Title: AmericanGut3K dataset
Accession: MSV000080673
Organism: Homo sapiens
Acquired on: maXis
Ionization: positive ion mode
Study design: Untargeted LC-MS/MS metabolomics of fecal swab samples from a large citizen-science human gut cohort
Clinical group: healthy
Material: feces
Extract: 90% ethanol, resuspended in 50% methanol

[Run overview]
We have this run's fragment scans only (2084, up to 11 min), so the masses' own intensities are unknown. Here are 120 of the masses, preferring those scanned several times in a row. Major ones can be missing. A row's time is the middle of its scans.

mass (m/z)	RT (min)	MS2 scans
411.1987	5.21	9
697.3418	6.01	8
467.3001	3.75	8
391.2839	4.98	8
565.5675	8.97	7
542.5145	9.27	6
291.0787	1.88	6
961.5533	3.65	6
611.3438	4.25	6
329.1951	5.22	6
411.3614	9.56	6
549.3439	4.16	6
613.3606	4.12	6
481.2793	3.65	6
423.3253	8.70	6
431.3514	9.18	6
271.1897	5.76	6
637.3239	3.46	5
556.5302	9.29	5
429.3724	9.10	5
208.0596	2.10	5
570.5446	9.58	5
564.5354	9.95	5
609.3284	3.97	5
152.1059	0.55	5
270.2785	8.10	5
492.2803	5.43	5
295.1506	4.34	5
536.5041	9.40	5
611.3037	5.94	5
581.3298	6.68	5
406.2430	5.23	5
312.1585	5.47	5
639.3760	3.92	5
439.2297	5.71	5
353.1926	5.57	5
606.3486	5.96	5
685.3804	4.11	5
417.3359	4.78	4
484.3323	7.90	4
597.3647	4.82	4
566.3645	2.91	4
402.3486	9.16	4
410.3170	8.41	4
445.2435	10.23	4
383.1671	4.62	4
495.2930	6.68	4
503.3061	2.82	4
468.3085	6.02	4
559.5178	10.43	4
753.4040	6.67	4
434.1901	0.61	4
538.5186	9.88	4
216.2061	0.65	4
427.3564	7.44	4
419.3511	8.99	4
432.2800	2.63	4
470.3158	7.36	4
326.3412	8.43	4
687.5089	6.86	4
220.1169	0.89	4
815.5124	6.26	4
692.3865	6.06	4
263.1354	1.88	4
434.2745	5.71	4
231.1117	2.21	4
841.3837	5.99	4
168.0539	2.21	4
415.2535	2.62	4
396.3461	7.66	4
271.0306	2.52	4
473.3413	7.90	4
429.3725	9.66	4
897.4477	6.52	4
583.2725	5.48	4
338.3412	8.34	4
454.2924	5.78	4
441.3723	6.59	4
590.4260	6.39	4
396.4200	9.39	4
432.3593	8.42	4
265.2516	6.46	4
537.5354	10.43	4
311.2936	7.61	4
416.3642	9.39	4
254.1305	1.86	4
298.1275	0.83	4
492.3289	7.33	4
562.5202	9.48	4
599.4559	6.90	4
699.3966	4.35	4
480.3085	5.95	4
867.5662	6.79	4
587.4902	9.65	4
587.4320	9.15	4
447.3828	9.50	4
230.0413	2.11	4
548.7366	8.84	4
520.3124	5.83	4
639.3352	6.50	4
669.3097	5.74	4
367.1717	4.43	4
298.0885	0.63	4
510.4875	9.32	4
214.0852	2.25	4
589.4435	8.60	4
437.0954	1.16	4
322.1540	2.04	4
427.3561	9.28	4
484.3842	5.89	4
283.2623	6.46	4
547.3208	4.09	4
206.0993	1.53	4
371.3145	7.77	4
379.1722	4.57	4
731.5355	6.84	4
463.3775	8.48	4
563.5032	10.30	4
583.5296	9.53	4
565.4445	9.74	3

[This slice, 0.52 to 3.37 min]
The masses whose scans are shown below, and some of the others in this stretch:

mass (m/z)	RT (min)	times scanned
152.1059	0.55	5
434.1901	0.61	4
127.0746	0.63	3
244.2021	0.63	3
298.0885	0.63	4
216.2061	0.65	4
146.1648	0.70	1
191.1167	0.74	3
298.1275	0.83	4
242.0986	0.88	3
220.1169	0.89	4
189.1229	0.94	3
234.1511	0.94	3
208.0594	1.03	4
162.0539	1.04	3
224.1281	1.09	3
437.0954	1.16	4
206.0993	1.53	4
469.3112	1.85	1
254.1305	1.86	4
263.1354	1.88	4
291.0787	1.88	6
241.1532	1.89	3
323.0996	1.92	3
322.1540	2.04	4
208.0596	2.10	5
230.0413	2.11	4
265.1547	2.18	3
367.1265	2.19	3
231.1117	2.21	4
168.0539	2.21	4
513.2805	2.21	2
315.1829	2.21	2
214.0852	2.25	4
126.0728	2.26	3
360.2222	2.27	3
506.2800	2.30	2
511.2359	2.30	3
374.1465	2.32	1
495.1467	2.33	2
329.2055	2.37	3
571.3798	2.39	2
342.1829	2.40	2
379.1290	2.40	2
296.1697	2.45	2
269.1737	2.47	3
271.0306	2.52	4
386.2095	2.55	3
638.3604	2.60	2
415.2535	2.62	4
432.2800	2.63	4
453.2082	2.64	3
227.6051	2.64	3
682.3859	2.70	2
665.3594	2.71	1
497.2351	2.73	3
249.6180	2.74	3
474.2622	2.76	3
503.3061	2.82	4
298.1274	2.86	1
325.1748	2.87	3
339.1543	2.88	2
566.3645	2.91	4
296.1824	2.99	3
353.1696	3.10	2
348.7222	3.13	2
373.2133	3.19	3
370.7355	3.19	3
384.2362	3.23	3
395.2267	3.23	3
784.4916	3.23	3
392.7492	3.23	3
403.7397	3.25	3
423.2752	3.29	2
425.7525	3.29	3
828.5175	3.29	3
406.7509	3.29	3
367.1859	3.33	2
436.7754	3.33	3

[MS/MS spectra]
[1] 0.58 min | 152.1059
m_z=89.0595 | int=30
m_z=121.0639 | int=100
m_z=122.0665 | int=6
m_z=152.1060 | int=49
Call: Composition C9H14NO+; not identified further. (p = 1.00)

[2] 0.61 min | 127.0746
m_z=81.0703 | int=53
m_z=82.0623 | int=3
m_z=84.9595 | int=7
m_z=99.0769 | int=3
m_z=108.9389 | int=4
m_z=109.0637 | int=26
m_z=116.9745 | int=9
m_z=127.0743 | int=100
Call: Fragments: 109.0637 C7H9O+, 81.0703 C6H9+. Ion C7H11O2+, likely [M+H]+ of C7H10O2; structure open. (p = 0.93).
Candidates for C7H10O2 [M+H]+, with the chance of each: CC1CC(C)C(=O)C1=O (0.30); 1-Cyclohexene-1-carboxylic acid, O=C(O)C1=CCCCC1 (0.11); 3,4-Dimethyl-1,2-cyclopentanedione, CC1CC(=O)C(=O)C1C (0.05); 3-Methyl-1,2-cyclohexanedione, CC1CCCC(=O)C1=O (0.05); 3,3-dimethylcyclopentane-1,2-dione, CC1(C)CCC(=O)C1=O (0.03); other (0.46)

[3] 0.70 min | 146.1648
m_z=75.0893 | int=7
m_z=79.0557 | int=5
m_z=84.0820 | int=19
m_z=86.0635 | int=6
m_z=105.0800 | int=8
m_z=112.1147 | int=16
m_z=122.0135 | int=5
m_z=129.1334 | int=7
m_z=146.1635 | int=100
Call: Composition C7H20N3+; not identified further.

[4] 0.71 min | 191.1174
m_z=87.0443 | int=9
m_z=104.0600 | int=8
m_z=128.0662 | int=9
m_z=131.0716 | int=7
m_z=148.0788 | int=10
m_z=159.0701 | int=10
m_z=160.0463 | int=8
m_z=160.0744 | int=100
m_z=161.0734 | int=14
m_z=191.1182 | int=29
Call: Ion C11H15N2O+, likely [M+H]+ of C11H14N2O; structure open. (p = 0.95).
Candidates for C11H14N2O [M+H]+, with the chance of each: N-Methylserotonin, CNCCc1c[nH]c2ccc(O)cc12 (0.36); Norpsilocin, CNCCc1c[nH]c2cccc(O)c12 (0.17); alline, CN1CCC2(O)c3ccccc3NC12 (0.03); other (0.44)

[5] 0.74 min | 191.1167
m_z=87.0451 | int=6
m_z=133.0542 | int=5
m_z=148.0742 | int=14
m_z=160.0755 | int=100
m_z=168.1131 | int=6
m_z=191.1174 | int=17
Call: Ion C11H15N2O+, likely [M+H]+ of C11H14N2O; structure open. This scan alone may not settle the call. (p = 0.88).
Candidates for C11H14N2O [M+H]+, with the chance of each: N-Methylserotonin, CNCCc1c[nH]c2ccc(O)cc12 (0.29); Norpsilocin, CNCCc1c[nH]c2cccc(O)c12 (0.14); alline, CN1CCC2(O)c3ccccc3NC12 (0.03); other (0.54)

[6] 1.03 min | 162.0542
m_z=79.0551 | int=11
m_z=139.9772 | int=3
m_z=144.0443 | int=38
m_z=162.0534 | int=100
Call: Composition C9H8NO2+; not identified further. Possibly formed in the source. (p = 1.00)

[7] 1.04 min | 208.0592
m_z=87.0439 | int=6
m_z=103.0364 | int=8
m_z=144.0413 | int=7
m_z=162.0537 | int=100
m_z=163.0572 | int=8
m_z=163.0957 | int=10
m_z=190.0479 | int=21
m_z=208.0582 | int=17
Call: Fragment formulas: 190.0479 C10H8NO3+, 162.0537 C9H8NO2+, 87.0439 C4H7O2+. Ion C10H10NO4+, likely [M+H]+ of C10H9NO4; structure open. (p = 0.96).
Candidates for C10H9NO4 [M+H]+, with the chance of each: 2-(6-hydroxy-2-oxo-1,3-dihydroindol-3-yl)acetic acid, O=C(O)CC1C(=O)Nc2cc(O)ccc21 (0.08); 2-(7-hydroxy-2-oxo-1,3-dihydroindol-3-yl)acetic acid, O=C(O)CC1C(=O)Nc2c(O)cccc21 (0.07); 2-(5-hydroxy-2-oxo-1,3-dihydroindol-3-yl)acetic acid, O=C(O)CC1C(=O)Nc2ccc(O)cc21 (in silico) (0.05); other (0.80)

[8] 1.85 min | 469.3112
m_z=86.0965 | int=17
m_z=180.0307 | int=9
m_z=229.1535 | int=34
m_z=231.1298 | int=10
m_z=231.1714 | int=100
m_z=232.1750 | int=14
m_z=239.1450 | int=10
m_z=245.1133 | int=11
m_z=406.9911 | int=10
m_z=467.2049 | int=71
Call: Low-mass fragments fit 86.0965 C5H12N+. Formula: undetermined. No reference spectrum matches.

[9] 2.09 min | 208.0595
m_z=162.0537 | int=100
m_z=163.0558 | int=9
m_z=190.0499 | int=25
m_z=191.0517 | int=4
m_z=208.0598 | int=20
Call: Fragments: 190.0499 C10H8NO3+, 162.0537 C9H8NO2+. Composition C10H10NO4+; not identified further. (p = 1.00)

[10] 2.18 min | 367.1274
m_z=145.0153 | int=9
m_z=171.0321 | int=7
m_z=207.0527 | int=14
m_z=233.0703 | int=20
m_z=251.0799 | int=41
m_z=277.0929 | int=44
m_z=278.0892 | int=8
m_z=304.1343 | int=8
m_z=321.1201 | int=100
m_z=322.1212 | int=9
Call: Mass differences fit CH2O2 to 321.1201. Assigned ions: 321.1201 C19H17N2O3+, 251.0799 C15H11N2O2+, 233.0703 C15H9N2O+. Tentative composition C20H19N2O5+. (p = 0.59)

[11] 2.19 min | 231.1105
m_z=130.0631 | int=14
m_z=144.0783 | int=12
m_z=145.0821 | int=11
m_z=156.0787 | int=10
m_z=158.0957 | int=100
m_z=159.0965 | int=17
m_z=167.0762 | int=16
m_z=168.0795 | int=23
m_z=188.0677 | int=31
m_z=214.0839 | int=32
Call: Mass differences fit NH3 to 214.0839. Low-mass fragments fit 158.0957 C11H12N+. Formula: undetermined. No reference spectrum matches.

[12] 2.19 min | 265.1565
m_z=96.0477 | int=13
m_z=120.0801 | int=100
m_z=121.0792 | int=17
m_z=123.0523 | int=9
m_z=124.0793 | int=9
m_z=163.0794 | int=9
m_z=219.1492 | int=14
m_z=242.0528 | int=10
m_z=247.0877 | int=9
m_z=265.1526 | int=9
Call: Formula: undetermined. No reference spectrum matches.

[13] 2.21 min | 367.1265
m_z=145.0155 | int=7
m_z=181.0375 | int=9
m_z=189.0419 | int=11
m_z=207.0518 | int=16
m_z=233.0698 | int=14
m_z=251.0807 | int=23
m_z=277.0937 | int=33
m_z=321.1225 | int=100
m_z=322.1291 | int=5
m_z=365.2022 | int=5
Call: Tentative composition C20H19N2O5+. This scan alone may not settle the call. (p = 0.76)

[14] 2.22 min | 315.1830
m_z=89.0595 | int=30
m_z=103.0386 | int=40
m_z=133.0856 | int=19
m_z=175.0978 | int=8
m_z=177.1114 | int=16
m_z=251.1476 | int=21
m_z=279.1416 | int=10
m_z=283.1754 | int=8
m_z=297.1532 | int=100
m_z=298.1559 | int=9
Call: Likely magnesium adduct ion: MgC15H31O3S+. (p = 0.50)

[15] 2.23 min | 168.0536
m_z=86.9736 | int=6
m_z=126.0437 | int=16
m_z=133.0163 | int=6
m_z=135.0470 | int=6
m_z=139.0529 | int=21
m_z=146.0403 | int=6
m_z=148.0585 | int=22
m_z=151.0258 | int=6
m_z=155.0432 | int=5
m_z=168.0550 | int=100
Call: Mass differences fit NH3 to 151.0258, H2O + NH3 to 133.0163, C2H2O to 126.0437. Formula: undetermined. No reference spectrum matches.

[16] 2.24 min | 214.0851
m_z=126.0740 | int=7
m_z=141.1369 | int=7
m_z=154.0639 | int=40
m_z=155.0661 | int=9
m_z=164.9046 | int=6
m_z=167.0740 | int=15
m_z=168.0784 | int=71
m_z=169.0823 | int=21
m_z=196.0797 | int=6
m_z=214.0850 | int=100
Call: Mass differences fit CH2O2 to 168.0784, C2H4O2 to 154.0639. Composition C13H12NO2+; not identified further. This scan alone may not settle the call.

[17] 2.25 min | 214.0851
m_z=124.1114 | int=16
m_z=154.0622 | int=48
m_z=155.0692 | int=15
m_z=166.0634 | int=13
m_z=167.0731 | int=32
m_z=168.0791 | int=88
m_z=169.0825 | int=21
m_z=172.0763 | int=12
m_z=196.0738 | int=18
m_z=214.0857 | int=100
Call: Mass differences fit H2O to 196.0738, CH2O2 to 168.0791. Composition C13H12NO2+; not identified further. This scan alone may not settle the call. (p = 0.97)

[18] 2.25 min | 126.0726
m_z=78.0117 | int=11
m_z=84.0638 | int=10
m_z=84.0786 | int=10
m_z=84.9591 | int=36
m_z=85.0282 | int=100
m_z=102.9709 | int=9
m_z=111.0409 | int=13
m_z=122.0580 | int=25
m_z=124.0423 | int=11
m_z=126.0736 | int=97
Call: Formula: undetermined. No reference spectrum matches.

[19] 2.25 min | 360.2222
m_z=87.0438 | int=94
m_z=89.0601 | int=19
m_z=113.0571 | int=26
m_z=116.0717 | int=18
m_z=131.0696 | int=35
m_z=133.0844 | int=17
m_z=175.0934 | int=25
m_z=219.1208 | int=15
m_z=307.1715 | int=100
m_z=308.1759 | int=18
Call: Low-mass fragments fit 89.0601 C4H9O2+, 87.0438 C4H7O2+. Formula: undetermined. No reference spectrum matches.

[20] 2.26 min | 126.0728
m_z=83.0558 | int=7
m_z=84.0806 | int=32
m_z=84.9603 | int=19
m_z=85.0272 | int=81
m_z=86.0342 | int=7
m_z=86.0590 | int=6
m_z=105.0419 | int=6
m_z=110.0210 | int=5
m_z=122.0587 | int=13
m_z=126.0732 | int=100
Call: Formula: undetermined. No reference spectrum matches.

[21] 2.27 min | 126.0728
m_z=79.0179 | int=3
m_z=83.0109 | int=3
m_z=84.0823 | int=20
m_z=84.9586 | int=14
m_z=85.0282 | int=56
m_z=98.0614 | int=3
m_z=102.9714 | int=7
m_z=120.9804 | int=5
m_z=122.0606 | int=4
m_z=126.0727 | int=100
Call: Formula: undetermined. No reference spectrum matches.

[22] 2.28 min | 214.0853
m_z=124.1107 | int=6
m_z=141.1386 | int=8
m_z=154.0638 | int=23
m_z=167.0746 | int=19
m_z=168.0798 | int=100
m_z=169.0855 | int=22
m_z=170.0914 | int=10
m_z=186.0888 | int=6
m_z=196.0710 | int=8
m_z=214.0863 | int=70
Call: Mass differences fit CH2O2 to 168.0798, C2H4O2 to 154.0638. Composition C13H12NO2+; not identified further. This scan alone may not settle the call. (p = 0.97)

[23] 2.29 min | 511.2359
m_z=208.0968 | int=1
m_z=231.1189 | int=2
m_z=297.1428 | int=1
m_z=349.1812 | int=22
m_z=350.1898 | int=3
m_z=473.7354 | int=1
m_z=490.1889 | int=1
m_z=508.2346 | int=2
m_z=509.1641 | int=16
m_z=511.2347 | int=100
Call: Mass differences fit C6H10O5 to 349.1812. Tentative composition C20H40NaO13+. This ion alone may not settle the call. (p = 0.62)

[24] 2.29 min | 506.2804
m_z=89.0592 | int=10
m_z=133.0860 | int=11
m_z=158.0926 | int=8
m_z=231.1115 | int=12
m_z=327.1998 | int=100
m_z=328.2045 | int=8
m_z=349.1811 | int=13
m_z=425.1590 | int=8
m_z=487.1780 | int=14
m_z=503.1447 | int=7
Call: Ion C20H44NO13+, likely [M+NH4]+ of C20H40O13; structure open. This scan alone may not settle the call. (p = 0.79).
Candidates for C20H40O13 [M+NH4]+, with the chance of each: OCCOCCOCCOCCOCCOCCOCCOC1OC(CO)C(O)C(O)C1O (in silico) (0.14); other (0.86)

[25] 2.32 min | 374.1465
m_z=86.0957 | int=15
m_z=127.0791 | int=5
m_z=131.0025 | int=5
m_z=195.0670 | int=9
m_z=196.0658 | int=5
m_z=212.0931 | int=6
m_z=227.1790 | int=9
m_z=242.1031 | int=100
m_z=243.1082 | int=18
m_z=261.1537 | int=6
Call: Mass differences fit C5H8O4 to 242.1031. Assigned ions: 242.1031 C12H12N5O+, 212.0931 C11H10N5+, 86.0957 C5H12N+. Ion C17H20N5O5+, likely [M+H]+ of C17H19N5O5; structure open. (p = 0.72) Class: Purine nucleosides.

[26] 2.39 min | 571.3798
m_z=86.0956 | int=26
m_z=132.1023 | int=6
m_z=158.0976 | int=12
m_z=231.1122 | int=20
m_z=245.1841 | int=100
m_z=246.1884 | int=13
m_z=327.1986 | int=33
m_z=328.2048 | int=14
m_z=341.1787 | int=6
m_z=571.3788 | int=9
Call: Low-mass fragments fit 132.1023 C6H14NO2+, 86.0956 C5H12N+. Formula: undetermined. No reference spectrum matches.

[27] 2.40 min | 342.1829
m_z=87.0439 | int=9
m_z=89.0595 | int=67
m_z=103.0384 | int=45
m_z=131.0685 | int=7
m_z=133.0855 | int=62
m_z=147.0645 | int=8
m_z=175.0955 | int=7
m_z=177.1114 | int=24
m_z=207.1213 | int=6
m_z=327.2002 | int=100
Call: Likely magnesium adduct ion: MgC18H28N3S+. (p = 0.64)

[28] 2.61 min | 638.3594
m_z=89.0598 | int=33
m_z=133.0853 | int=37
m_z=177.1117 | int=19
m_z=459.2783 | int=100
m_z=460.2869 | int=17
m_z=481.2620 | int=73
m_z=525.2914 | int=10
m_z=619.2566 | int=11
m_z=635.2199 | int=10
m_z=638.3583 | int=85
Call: Peaks explained: 525.2914 C24H45O12+, 460.2869 C23H42NO8+, 459.2783 C20H43O11+, 177.1117 C8H17O4+, 133.0853 C6H13O3+, 89.0598 C4H9O2+. Ion C26H56NO16+, likely [M+NH4]+ of C26H52O16; structure open. (p = 0.93).
Candidates for C26H52O16 [M+NH4]+, with the chance of each: OCCOCCOCCOCCOCCOCCOCCOCCOCCOCCOC1OC(CO)C(O)C(O)C1O (in silico) (0.21); other (0.79)

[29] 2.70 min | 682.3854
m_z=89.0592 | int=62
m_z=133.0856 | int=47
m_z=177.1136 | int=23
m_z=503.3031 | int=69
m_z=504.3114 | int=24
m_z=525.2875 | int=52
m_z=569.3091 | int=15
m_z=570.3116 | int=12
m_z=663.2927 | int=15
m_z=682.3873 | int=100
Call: Assigned ions: 504.3114 C25H46NO9+, 503.3031 C22H47O12+, 133.0856 C6H13O3+, 89.0592 C4H9O2+. Composition C28H60NO17+; not identified further. (p = 0.95)

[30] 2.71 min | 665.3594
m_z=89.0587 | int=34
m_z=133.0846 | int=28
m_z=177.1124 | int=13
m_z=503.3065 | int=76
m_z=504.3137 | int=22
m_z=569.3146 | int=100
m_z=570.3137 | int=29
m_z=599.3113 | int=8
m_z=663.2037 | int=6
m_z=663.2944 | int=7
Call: Mass differences fit C6H10O5 to 503.3065. Tentative composition C28H57O17+. This scan alone may not settle the call. (p = 0.74).
Candidates for C28H56O17 [M+H]+, with the chance of each: OCCOCCOCCOCCOCCOCCOCCOCCOCCOCCOCCOC1OC(CO)C(O)C(O)C1O (in silico) (0.14); other (0.86)

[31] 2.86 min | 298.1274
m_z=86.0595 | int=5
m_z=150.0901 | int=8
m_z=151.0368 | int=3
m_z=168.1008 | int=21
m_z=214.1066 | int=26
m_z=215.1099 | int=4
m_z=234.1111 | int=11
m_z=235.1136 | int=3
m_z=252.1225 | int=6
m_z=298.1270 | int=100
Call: Peaks explained: 214.1066 C10H16NO4+, 168.1008 C9H14NO2+. Ion C14H20NO6+, likely [M+H]+ of C14H19NO6; structure open. (p = 0.77)

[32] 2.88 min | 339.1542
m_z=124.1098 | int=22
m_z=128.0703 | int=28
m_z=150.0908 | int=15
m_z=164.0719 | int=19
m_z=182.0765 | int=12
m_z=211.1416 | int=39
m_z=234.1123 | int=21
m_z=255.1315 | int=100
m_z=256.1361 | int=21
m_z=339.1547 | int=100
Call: Tentative composition C16H23N2O6+. This ion alone may not settle the call. (p = 0.80)

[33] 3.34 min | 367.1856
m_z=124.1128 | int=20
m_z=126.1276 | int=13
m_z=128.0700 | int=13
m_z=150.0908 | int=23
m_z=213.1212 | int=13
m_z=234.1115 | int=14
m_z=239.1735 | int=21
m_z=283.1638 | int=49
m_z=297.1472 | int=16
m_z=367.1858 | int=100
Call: Low-mass fragments fit 126.1276 C8H16N+. Candidate ion formulas, none certain: C18H27N2O6+ 0.20. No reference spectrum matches.

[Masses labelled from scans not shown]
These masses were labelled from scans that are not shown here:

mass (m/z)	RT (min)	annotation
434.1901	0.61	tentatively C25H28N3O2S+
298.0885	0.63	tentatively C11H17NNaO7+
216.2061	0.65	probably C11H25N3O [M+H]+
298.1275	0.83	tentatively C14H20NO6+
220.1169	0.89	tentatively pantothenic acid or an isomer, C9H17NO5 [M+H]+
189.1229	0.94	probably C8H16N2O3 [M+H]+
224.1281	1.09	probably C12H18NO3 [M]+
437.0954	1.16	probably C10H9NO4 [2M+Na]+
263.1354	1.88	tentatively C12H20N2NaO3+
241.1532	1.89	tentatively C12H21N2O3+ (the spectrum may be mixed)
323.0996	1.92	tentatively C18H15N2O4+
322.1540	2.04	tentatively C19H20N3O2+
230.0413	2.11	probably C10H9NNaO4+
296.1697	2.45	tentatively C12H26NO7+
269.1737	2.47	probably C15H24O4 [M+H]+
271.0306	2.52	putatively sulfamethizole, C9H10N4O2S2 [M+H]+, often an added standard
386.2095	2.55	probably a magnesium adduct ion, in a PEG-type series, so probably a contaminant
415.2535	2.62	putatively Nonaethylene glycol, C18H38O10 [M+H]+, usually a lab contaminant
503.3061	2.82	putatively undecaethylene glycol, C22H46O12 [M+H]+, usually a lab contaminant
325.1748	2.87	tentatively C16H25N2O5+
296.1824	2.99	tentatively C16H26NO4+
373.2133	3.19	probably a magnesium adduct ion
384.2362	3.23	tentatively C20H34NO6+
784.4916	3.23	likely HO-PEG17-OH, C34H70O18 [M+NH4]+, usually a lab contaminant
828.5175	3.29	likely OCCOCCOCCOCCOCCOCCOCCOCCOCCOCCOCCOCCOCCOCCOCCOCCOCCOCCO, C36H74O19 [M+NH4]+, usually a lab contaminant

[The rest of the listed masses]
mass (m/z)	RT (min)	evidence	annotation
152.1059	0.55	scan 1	C9H14NO+
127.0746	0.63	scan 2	probably C7H10O2 [M+H]+
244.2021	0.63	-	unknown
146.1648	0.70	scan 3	probably C7H20N3+
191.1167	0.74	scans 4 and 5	probably C11H14N2O [M+H]+
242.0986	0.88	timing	probably [M+Na]+ of the molecule that gives 220.1169 (tentatively pantothenic acid or an isomer)
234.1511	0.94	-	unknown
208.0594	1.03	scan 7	probably C10H9NO4 [M+H]+
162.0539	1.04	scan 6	C9H8NO2+
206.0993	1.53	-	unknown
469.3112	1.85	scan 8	unknown
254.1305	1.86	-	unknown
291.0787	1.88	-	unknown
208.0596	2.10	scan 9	C10H10NO4+
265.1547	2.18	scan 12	unknown
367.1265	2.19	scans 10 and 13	tentatively C20H19N2O5+
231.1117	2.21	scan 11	unknown
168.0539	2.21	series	probably an ethoxylated polymer, one of a series with steps of C2H4O
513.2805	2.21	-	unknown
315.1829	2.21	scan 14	probably a magnesium adduct ion, in a PEG-type series, so probably a contaminant
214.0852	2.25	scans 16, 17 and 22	probably C13H12NO2+
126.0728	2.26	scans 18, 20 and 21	unknown
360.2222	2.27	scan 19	unknown
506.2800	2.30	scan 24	probably C20H40O13 [M+NH4]+
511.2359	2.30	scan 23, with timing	probably [M+Na]+ of the molecule that gives 506.2800 (C20H40O13)
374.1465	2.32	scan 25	probably C17H19N5O5 [M+H]+
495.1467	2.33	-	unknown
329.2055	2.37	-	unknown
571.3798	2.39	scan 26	unknown
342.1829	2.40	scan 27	probably a magnesium adduct ion, in a PEG-type series, so probably a contaminant
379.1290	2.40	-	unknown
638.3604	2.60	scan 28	probably C26H52O16 [M+NH4]+
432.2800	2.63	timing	probably [M+NH4]+ of the molecule that gives 415.2535 (putatively Nonaethylene glycol), usually a lab contaminant
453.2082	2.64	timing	probably [M+K]+ of the molecule that gives 415.2535 (putatively Nonaethylene glycol), usually a lab contaminant
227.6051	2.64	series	probably an ethoxylated polymer, one of a series with steps of C2H4O
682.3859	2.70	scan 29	C28H60NO17+
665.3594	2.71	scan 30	tentatively C28H57O17+
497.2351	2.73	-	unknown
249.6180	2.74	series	probably an ethoxylated polymer, one of a series with steps of C2H4O
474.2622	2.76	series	probably an ethoxylated polymer, one of a series with steps of C2H4O
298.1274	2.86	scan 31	probably C14H19NO6 [M+H]+
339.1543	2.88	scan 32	tentatively C16H23N2O6+
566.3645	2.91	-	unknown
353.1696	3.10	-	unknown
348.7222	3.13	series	probably an ethoxylated polymer, one of a series with steps of C2H4O
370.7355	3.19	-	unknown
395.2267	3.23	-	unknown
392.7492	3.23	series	probably an ethoxylated polymer, one of a series with steps of C2H4O
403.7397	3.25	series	probably an ethoxylated polymer, one of a series with steps of C2H4O
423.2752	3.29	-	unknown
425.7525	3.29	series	probably an ethoxylated polymer, one of a series with steps of C2H4O
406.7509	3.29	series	probably an ethoxylated polymer, one of a series with steps of C2H4O
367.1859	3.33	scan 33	unknown
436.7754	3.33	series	probably an ethoxylated polymer, one of a series with steps of C2H4O

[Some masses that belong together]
- At 0.89 min, 2 masses probably come from one molecule, tentatively pantothenic acid or an isomer (C9H17NO5): 220.1169 [M+H]+ and 242.0986 [M+Na]+.
- At 2.30 min, 2 masses probably come from one molecule, C20H40O13: 506.2800 [M+NH4]+ and 511.2359 [M+Na]+.
- At 2.62 min, 3 masses probably come from one molecule, putatively Nonaethylene glycol (C18H38O10), usually a lab contaminant: 415.2535 [M+H]+, 432.2800 [M+NH4]+ and 453.2082 [M+K]+.